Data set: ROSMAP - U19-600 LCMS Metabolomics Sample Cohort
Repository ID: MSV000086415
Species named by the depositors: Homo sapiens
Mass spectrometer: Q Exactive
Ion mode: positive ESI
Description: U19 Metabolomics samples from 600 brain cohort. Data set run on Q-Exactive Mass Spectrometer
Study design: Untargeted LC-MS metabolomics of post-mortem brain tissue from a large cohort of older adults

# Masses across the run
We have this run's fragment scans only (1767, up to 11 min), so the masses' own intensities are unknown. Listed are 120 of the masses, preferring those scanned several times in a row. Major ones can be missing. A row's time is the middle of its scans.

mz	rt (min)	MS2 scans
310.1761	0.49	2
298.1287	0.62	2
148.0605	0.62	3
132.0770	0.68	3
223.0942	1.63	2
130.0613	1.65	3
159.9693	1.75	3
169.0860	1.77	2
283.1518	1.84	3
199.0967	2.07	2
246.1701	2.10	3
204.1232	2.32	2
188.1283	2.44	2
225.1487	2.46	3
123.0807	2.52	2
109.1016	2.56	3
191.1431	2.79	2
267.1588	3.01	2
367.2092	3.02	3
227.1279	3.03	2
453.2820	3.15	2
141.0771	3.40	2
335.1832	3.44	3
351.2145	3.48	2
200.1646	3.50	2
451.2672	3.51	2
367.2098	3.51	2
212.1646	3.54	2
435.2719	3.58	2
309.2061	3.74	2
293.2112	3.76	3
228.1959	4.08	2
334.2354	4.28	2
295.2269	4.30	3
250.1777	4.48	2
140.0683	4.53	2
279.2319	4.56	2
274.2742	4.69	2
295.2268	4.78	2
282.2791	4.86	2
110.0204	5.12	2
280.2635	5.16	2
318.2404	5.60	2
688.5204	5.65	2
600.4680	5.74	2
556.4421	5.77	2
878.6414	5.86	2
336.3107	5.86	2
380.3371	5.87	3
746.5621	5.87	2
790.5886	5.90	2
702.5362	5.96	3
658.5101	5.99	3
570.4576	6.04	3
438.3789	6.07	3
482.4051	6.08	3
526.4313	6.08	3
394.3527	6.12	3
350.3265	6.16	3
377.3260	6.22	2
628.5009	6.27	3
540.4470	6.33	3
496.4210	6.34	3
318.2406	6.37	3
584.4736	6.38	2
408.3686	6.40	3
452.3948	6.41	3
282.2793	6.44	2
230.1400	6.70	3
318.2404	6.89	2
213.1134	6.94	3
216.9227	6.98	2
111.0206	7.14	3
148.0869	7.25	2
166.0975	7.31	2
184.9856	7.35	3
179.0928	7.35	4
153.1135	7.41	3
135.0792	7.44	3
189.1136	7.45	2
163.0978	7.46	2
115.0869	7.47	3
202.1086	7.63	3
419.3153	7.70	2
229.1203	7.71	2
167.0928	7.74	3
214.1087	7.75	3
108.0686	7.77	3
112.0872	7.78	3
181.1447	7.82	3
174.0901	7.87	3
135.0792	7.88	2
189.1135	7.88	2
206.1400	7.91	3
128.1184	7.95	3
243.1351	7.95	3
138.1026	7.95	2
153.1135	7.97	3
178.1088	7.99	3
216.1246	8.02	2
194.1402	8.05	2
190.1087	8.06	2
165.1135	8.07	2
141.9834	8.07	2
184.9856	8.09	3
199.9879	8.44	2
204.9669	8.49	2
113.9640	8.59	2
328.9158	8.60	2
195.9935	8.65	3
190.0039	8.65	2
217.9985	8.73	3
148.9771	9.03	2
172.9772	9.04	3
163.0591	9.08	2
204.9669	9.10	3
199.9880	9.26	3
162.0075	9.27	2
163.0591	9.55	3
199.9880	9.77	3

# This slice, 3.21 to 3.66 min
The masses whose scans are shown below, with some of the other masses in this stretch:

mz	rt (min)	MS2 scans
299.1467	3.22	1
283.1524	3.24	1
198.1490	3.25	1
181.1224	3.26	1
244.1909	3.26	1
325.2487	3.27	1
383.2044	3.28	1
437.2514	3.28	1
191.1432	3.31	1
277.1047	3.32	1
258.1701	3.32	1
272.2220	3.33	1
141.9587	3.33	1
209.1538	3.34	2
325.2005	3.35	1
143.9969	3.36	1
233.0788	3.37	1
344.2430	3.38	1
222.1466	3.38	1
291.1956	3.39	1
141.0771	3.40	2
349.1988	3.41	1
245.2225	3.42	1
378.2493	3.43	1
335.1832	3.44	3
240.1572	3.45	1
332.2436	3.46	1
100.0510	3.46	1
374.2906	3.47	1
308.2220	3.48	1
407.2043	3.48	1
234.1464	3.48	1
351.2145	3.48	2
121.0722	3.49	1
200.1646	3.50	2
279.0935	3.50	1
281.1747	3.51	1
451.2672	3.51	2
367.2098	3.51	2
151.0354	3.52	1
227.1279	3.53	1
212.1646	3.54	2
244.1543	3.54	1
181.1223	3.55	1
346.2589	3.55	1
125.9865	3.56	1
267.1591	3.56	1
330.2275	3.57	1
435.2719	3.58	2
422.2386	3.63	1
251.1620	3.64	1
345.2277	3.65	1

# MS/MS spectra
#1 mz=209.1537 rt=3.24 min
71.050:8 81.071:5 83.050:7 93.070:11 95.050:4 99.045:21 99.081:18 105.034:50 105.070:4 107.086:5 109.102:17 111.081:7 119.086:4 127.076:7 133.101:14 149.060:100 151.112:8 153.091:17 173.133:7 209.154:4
Ion C13H21O2+, likely [M+H]+ of C13H20O2; structure open.
Chance of each structure for C13H20O2 [M+H]+: CC(=O)C=CC12OC1(C)CCCC2(C)C, p=13%; CC1=CC(=O)CC(C)(C)C1C=CC(C)O, p=6%; none of these, p=81%
Peak assignments: 71.050 = C4H7O+ (loss of C9H14O); 81.071 = C6H9+ (loss of C7H12O2); 83.050 = C5H7O+ (loss of C8H14O); 93.070 = C7H9+ (loss of C6H12O2); 95.050 = C6H7O+ (loss of C7H14O); 99.045 = C5H7O2+ (loss of C8H14); 99.081 = C6H11O+ (loss of C7H10O); 105.034 = C7H5O+; 105.070 = C8H9+ (loss of C5H12O2); 107.086 = C8H11+ (loss of C5H10O2); 109.102 = C8H13+ (loss of C5H8O2); 111.081 = C7H11O+ (loss of C6H10O); 119.086 = C9H11+ (loss of C4H10O2); 127.076 = C7H11O2+ (loss of C6H10); 133.101 = C10H13+ (loss of C3H8O2); 151.112 = C10H15O+ (loss of C3H6O); 153.091 = C9H13O2+ (loss of C4H8); 173.133 = C13H17+ (loss of 2 H2O); 209.154 = C13H21O2+ (precursor)

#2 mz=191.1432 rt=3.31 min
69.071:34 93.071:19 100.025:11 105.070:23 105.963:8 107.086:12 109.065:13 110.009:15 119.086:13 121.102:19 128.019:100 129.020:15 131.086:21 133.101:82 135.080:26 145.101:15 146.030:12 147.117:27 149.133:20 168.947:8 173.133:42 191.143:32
Comes out with scan 1, and the two masses fit one molecule, C13H20O2, as [M+H]+ there and [M+H-H2O]+ here. That would make the ion C13H19O+.
Peak assignments: 69.071 = C5H9+ (loss of C8H10O); 93.071 = C7H9+ (loss of C6H10O); 105.070 = C8H9+ (loss of C5H10O); 107.086 = C8H11+ (loss of C5H8O); 109.065 = C7H9O+ (loss of C6H10); 119.086 = C9H11+ (loss of C4H8O); 121.102 = C9H13+ (loss of C4H6O); 131.086 = C10H11+ (loss of C3H8O); 133.101 = C10H13+ (loss of C3H6O); 135.080 = C9H11O+ (loss of C4H8); 145.101 = C11H13+ (loss of C2H6O); 147.117 = C11H15+ (loss of C2H4O); 149.133 = C11H17+ (loss of C2H2O); 173.133 = C13H17+ (loss of H2O); 191.143 = C13H19O+ (precursor)

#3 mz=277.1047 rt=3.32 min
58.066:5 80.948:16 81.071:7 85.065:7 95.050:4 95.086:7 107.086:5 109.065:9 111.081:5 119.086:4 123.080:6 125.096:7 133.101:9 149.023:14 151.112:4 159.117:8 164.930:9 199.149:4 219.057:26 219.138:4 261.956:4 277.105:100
Ion formula C13H18NaO5+; adduct and structure open. Another ion of the same compound would help confirm this.
Peak assignments: 81.071 = C6H9+ (loss of C7H9NaO5); 85.065 = C5H9O+ (loss of C8H9NaO4); 95.050 = C6H7O+ (loss of C7H11NaO4); 95.086 = C7H11+ (loss of C6H7NaO5); 107.086 = C8H11+ (loss of C5H7NaO5); 109.065 = C7H9O+ (loss of C6H9NaO4); 111.081 = C7H11O+ (loss of C6H7NaO4); 119.086 = C9H11+ (loss of C4H7NaO5); 123.080 = C8H11O+ (loss of C5H7NaO4); 125.096 = C8H13O+ (loss of C5H5NaO4); 133.101 = C10H13+ (loss of C3H5NaO5); 149.023 = C8H5O3+; 151.112 = C10H15O+ (loss of C3H3NaO4); 159.117 = C12H15+ (loss of CH3NaO5); 277.105 = C13H18NaO5+ (precursor)

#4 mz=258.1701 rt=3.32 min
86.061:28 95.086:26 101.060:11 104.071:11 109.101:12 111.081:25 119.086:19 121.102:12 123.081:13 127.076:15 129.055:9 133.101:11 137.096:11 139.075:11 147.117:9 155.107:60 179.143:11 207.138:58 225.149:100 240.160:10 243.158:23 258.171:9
Ion formula C13H24NO4+; adduct and structure open.
Peak assignments: 86.061 = C4H8NO+ (loss of C9H16O3); 95.086 = C7H11+ (loss of C6H13NO4); 101.060 = C5H9O2+ (loss of C8H15NO2); 104.071 = C4H10NO2+ (loss of C9H14O2); 109.101 = C8H13+ (loss of C5H11NO4); 111.081 = C7H11O+ (loss of C6H13NO3); 119.086 = C9H11+; 121.102 = C9H13+ (loss of C4H11NO4); 123.081 = C8H11O+ (loss of C5H13NO3); 127.076 = C7H11O2+ (loss of C6H13NO2); 129.055 = C6H9O3+ (loss of C7H15NO); 133.101 = C10H13+; 137.096 = C9H13O+ (loss of C4H11NO3); 139.075 = C8H11O2+ (loss of C5H13NO2); 147.117 = C11H15+; 155.107 = C9H15O2+ (loss of C4H9NO2); 179.143 = C12H19O+ (loss of CH5NO3); 240.160 = C13H22NO3+ (loss of H2O); 258.171 = C13H24NO4+ (precursor)

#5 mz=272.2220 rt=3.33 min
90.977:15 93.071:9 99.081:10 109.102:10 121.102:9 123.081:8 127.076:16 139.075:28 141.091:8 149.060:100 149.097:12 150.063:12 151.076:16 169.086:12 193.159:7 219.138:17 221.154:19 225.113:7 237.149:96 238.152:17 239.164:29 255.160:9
Best ion formula, uncertain: C15H30NO3+. Some main peaks are unassigned, so the spectrum may be mixed.

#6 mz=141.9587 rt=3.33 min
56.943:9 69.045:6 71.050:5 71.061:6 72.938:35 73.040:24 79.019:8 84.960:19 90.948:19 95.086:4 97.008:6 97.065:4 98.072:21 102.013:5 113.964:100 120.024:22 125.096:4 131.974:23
Reads as iron adduct ion (FeC3H4NO2+).

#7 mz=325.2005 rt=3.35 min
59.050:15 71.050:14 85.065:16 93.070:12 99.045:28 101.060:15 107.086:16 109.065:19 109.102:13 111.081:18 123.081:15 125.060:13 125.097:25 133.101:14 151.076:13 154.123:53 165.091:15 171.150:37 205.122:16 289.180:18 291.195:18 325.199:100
Precursor loses 2 H2O to 289.180. Fragments with one fitting formula: 171.150 C9H19N2O+, 154.123 C9H16NO+, 133.101 C10H13+, 125.097 C8H13O+, 125.060 C7H9O2+, 123.081 C8H11O+, 111.081 C7H11O+, 109.102 C8H13+, 109.065 C7H9O+, 107.086 C8H11+, 101.060 C5H9O2+, 99.045 C5H7O2+, 93.070 C7H9+, 85.065 C5H9O+.

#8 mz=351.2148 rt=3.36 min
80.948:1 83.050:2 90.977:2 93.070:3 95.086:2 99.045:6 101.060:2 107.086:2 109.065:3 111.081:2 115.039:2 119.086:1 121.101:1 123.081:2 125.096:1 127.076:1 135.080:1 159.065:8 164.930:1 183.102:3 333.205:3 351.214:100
Best ion formula, uncertain: C18H32NaO5+. Another ion of the same compound would help confirm this.
Peak assignments: 83.050 = C5H7O+; 93.070 = C7H9+; 95.086 = C7H11+; 99.045 = C5H7O2+; 101.060 = C5H9O2+; 107.086 = C8H11+; 109.065 = C7H9O+; 111.081 = C7H11O+; 115.039 = C5H7O3+; 119.086 = C9H11+; 121.101 = C9H13+; 123.081 = C8H11O+; 125.096 = C8H13O+; 127.076 = C7H11O2+; 135.080 = C9H11O+; 159.065 = C7H11O4+ (loss of C11H21NaO); 183.102 = C10H15O3+ (loss of C8H17NaO2); 333.205 = C18H30NaO4+ (loss of H2O); 351.214 = C18H32NaO5+ (precursor)

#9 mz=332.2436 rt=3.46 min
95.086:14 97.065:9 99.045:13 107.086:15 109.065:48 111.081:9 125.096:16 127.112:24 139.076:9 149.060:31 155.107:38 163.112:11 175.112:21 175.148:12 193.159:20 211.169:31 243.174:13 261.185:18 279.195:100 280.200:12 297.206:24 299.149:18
Ion C17H34NO5+, likely [M+NH4]+ of C17H30O5; structure open.
Peak assignments: 95.086 = C7H11+; 97.065 = C6H9O+; 99.045 = C5H7O2+; 107.086 = C8H11+; 109.065 = C7H9O+; 111.081 = C7H11O+; 125.096 = C8H13O+; 127.112 = C8H15O+; 139.076 = C8H11O2+; 149.060 = C9H9O2+; 155.107 = C9H15O2+ (loss of C8H19NO3); 163.112 = C11H15O+; 175.112 = C12H15O+; 175.148 = C13H19+; 211.169 = C13H23O2+ (loss of C4H11NO3); 243.174 = C17H23O+; 261.185 = C17H25O2+; 279.195 = C17H27O3+ (loss of 2 H2O + NH3); 297.206 = C17H29O4+ (loss of H2O + NH3)

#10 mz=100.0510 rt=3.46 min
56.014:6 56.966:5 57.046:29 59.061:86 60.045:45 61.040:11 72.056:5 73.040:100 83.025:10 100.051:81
Precursor loses HCN to 73.040, HNCO to 57.046. Fragments with one fitting formula: 83.025 C3H3N2O+.

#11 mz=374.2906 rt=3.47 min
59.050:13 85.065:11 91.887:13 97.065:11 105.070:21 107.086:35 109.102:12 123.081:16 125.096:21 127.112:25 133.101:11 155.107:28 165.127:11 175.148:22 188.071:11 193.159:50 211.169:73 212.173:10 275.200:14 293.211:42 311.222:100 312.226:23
Best ion formula, uncertain: C20H40NO5+. This scan alone may not settle the call.
Peak assignments: 59.050 = C3H7O+; 85.065 = C5H9O+; 97.065 = C6H9O+; 105.070 = C8H9+; 107.086 = C8H11+; 109.102 = C8H13+; 123.081 = C8H11O+; 125.096 = C8H13O+; 127.112 = C8H15O+; 133.101 = C10H13+; 155.107 = C9H15O2+; 165.127 = C11H17O+; 175.148 = C13H19+; 193.159 = C13H21O+; 211.169 = C13H23O2+ (loss of C7H17NO3); 275.200 = C18H27O2+

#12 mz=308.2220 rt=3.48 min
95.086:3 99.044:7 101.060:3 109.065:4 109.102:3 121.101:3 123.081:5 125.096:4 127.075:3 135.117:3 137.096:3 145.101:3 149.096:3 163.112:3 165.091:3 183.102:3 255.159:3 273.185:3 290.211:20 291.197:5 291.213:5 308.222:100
Ion formula C18H30NO3+; adduct and structure open.
Peak assignments: 95.086 = C7H11+; 99.044 = C5H7O2+; 101.060 = C5H9O2+; 109.065 = C7H9O+ (loss of C11H21NO2); 109.102 = C8H13+ (loss of C10H17NO3); 121.101 = C9H13+ (loss of C9H17NO3); 123.081 = C8H11O+ (loss of C10H19NO2); 125.096 = C8H13O+ (loss of C10H17NO2); 127.075 = C7H11O2+ (loss of C11H19NO); 135.117 = C10H15+ (loss of C8H15NO3); 137.096 = C9H13O+ (loss of C9H17NO2); 145.101 = C11H13+ (loss of C7H17NO3); 149.096 = C10H13O+ (loss of C8H17NO2); 163.112 = C11H15O+ (loss of C7H15NO2); 165.091 = C10H13O2+ (loss of C8H17NO); 183.102 = C10H15O3+ (loss of C8H15N); 273.185 = C18H25O2+ (loss of H2O + NH3); 291.197 = C18H27O3+ (loss of NH3); 308.222 = C18H30NO3+ (precursor)

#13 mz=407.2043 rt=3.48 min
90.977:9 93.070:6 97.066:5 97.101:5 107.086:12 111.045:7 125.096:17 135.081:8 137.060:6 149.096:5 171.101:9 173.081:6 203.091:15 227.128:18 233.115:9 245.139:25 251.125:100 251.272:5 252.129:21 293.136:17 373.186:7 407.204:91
Ion C20H32NaO7+, likely [M+Na]+ of C20H32O7; structure open.
Peak assignments: 93.070 = C7H9+; 97.066 = C6H9O+; 97.101 = C7H13+; 107.086 = C8H11+; 111.045 = C6H7O2+; 125.096 = C8H13O+; 135.081 = C9H11O+; 137.060 = C8H9O2+; 149.096 = C10H13O+; 171.101 = C9H15O3+; 173.081 = C8H13O4+; 203.091 = C9H15O5+; 227.128 = C12H19O4+ (loss of C8H13NaO3); 233.115 = C12H18NaO3+ (loss of C8H14O4); 245.139 = C12H21O5+ (loss of C8H11NaO2); 251.125 = C12H20NaO4+ (loss of C8H12O3); 293.136 = C14H22NaO5+ (loss of C6H10O2); 407.204 = C20H32NaO7+ (precursor)

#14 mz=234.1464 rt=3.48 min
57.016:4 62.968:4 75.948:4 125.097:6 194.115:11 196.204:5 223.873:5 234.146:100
Ion formula C12H21NNaO2+; adduct and structure open. Another ion of the same compound would help confirm this.

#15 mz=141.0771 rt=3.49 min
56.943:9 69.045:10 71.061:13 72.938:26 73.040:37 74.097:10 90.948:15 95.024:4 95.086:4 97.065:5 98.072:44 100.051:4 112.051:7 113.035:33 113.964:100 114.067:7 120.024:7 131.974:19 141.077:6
Best ion formula, uncertain: C5H9N4O+. Some main peaks are unassigned, so the spectrum may be mixed.

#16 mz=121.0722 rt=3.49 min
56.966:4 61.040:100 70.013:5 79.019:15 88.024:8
Best ion formula, uncertain: C2H9N4O2+.

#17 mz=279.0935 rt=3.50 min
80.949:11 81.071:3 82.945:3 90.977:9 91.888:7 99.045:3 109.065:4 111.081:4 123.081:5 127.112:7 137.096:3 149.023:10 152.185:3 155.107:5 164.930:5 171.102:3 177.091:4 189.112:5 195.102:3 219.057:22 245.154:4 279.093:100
Ion formula C18H16OP+; adduct and structure open. This scan alone may not settle the call.

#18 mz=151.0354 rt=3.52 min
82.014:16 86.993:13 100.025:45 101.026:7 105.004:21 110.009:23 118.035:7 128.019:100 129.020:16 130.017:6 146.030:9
Reads as magnesium adduct ion (MgC5H7N2O2+).

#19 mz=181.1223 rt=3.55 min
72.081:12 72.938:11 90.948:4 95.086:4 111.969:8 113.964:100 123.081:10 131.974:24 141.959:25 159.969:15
Ion formula C11H17O2+; adduct and structure open. Another ion of the same compound would help confirm this. Some main peaks are unassigned, so the spectrum may be mixed.

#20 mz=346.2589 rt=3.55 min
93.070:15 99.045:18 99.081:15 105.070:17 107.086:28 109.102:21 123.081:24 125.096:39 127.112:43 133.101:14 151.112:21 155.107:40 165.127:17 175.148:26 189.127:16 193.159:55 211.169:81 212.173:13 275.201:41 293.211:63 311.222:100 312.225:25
Ion C18H36NO5+, likely [M+NH4]+ of C18H32O5; structure open.
Peak assignments: 93.070 = C7H9+; 99.045 = C5H7O2+; 99.081 = C6H11O+; 105.070 = C8H9+; 107.086 = C8H11+; 109.102 = C8H13+; 123.081 = C8H11O+; 125.096 = C8H13O+; 127.112 = C8H15O+; 133.101 = C10H13+; 151.112 = C10H15O+; 155.107 = C9H15O2+ (loss of C9H21NO3); 165.127 = C11H17O+; 175.148 = C13H19+; 189.127 = C13H17O+; 211.169 = C13H23O2+ (loss of C5H13NO3); 275.201 = C18H27O2+; 293.211 = C18H29O3+ (loss of 2 H2O + NH3)

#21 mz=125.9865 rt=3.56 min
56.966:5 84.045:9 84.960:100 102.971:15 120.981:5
Reads as calcium adduct ion (CaC3H4NO2+).

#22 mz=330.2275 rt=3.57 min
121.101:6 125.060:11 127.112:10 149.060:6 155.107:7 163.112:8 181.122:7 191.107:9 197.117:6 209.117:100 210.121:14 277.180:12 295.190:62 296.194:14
Ion C17H32NO5+, likely [M+NH4]+ of C17H28O5; structure open. Some main peaks are unassigned, so the spectrum may be mixed.

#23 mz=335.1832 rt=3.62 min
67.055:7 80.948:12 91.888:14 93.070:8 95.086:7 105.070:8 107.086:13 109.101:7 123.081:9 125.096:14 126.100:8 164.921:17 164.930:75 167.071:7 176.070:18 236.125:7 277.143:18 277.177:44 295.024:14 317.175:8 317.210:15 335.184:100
Ion formula C17H28NaO5+; adduct and structure open. Another ion of the same compound would help confirm this.

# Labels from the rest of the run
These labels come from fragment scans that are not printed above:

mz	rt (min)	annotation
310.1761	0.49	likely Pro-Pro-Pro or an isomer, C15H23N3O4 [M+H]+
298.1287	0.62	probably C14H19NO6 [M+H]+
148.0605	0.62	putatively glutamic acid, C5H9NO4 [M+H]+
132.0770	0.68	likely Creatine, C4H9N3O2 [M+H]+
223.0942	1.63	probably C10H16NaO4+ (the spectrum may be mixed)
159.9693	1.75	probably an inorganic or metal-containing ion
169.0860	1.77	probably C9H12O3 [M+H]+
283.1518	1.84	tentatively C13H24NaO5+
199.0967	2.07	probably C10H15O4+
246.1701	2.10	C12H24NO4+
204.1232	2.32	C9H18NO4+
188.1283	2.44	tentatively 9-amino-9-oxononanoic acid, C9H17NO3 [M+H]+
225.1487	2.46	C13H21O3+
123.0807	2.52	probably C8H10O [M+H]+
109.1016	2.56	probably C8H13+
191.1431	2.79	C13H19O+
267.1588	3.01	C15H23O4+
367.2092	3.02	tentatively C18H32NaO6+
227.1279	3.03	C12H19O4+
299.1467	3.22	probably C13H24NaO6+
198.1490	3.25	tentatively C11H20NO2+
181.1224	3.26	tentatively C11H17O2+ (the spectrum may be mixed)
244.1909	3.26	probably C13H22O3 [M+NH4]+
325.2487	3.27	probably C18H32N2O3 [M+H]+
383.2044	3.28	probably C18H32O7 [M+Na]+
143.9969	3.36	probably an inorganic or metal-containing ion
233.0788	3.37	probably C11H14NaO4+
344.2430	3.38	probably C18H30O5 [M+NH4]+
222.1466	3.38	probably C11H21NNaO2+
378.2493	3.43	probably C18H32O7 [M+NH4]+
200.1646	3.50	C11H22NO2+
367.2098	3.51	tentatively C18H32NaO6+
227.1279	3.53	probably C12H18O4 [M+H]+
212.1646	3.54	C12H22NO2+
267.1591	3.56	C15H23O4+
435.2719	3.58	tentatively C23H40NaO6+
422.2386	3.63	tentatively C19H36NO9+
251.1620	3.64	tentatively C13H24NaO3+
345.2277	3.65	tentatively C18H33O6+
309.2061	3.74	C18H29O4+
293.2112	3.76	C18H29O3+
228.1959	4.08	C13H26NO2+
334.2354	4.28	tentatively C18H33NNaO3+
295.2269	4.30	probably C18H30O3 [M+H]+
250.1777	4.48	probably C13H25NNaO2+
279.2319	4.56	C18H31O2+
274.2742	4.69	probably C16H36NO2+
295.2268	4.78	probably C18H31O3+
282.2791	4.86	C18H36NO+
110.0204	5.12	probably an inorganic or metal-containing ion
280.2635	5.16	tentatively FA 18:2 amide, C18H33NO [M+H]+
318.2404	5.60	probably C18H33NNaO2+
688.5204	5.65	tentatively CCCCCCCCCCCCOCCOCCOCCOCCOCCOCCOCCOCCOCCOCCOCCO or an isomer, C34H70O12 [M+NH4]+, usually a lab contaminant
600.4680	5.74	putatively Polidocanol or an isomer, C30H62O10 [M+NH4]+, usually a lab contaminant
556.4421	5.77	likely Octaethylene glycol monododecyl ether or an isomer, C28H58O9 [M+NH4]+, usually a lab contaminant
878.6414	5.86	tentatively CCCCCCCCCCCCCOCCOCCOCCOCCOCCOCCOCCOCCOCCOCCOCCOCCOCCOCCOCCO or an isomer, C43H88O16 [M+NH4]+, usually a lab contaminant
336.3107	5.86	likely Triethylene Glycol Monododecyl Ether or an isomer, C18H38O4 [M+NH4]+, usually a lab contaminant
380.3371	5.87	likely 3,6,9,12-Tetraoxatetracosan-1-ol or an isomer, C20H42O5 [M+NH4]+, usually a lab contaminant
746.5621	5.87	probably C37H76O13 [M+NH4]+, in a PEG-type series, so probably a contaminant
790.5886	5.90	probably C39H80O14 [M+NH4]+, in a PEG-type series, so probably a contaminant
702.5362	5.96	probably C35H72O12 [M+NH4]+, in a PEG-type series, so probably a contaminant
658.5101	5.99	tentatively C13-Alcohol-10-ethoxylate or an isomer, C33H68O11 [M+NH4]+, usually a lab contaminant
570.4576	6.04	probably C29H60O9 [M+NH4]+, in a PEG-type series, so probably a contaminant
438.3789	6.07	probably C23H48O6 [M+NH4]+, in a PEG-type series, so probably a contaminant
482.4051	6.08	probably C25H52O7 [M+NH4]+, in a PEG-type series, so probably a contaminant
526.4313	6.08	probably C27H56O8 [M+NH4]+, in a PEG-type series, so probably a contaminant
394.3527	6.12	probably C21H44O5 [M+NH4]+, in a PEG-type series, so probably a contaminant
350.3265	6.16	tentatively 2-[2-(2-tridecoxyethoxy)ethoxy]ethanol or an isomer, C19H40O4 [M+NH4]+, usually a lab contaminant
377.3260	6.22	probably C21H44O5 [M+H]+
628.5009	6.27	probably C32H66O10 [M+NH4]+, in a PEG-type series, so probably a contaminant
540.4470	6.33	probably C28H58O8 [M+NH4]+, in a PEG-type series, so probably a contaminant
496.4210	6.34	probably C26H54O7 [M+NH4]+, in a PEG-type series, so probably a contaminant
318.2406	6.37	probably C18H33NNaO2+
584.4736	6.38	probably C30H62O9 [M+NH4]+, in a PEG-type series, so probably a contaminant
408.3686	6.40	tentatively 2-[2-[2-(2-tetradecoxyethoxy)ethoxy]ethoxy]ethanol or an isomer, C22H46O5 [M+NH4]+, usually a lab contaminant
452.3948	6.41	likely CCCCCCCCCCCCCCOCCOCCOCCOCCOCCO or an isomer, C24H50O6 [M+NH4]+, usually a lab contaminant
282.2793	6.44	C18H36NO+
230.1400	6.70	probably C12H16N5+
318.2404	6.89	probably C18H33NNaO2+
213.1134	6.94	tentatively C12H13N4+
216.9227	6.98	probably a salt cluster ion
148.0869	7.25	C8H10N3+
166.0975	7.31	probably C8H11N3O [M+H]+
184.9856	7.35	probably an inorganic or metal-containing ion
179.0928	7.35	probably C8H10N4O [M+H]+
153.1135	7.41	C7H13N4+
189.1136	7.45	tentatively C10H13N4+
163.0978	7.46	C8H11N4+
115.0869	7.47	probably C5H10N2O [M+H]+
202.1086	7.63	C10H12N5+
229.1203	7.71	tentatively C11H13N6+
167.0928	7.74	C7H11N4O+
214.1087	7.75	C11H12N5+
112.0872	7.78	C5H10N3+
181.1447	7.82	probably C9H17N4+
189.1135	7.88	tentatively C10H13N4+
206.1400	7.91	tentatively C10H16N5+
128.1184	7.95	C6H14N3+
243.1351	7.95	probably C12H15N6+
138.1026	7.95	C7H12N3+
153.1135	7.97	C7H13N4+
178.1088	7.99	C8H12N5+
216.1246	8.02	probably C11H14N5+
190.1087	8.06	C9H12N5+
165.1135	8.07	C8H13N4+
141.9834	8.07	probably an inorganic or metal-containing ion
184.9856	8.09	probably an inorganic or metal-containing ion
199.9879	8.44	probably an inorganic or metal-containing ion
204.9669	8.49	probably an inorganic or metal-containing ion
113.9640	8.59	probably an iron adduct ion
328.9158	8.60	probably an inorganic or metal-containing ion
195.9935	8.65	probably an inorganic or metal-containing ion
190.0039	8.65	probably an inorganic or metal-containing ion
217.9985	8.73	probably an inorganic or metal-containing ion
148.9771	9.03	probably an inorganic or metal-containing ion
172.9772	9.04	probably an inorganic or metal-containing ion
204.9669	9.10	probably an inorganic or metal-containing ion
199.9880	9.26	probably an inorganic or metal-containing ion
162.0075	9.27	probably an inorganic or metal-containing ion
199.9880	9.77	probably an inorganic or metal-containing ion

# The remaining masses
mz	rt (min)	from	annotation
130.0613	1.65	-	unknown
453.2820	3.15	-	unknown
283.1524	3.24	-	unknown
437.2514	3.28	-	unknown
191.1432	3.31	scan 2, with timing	probably [M+H-H2O]+ of the molecule that gives 209.1538 (C13H20O2)
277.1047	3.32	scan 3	probably C13H18NaO5+
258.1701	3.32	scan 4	C13H24NO4+
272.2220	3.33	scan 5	tentatively C15H30NO3+ (the spectrum may be mixed)
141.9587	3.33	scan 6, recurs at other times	probably an iron adduct ion (perhaps background, or a peak's tail)
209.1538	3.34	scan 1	probably C13H20O2 [M+H]+
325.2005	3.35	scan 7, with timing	probably [M+H-2H2O]+ of the molecule that gives 378.2493 (C18H32O7)
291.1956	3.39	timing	probably [M+H-2H2O]+ of the molecule that gives 344.2430 (C18H30O5)
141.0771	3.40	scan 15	tentatively C5H9N4O+ (the spectrum may be mixed)
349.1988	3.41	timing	probably [M+Na]+ of the molecule that gives 344.2430 (C18H30O5)
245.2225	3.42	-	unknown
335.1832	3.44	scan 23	probably C17H28NaO5+
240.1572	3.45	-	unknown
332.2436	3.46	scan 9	probably C17H30O5 [M+NH4]+
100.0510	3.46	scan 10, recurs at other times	unknown (perhaps background, or a peak's tail)
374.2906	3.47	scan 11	tentatively C20H40NO5+
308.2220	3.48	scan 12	C18H30NO3+
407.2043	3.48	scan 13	probably C20H32O7 [M+Na]+
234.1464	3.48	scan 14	probably C12H21NNaO2+
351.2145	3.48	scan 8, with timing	probably [M+Na]+ of the molecule that gives 346.2589 (C18H32O5)
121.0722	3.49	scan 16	tentatively C2H9N4O2+
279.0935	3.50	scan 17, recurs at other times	probably C18H16OP+ (perhaps background, or a peak's tail)
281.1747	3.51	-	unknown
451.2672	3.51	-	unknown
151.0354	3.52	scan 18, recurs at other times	probably a magnesium adduct ion (perhaps background, or a peak's tail)
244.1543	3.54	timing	probably [M+NH4]+ of the molecule that gives 227.1279 (C12H18O4)
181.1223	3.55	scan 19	probably C11H17O2+ (the spectrum may be mixed)
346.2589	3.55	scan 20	probably C18H32O5 [M+NH4]+
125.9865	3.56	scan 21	probably a calcium adduct ion
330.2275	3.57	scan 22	probably C17H28O5 [M+NH4]+ (the spectrum may be mixed)
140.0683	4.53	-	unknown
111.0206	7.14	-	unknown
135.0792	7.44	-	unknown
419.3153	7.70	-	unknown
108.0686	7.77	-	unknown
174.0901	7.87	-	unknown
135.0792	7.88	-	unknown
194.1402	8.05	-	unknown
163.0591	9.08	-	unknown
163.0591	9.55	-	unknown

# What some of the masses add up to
- At 3.34 min, 2 masses probably come from one molecule, C13H20O2: 209.1538 [M+H]+ and 191.1432 [M+H-H2O]+.
- At 3.38 min, 3 masses probably come from one molecule, C18H30O5: 344.2430 [M+NH4]+, 349.1988 [M+Na]+ and 291.1956 [M+H-2H2O]+.
- At 3.43 min, 2 masses probably come from one molecule, C18H32O7: 378.2493 [M+NH4]+ and 325.2005 [M+H-2H2O]+.
- At 3.53 min, 2 masses probably come from one molecule, C12H18O4: 227.1279 [M+H]+ and 244.1543 [M+NH4]+.
- At 3.55 min, 2 masses probably come from one molecule, C18H32O5: 346.2589 [M+NH4]+ and 351.2145 [M+Na]+.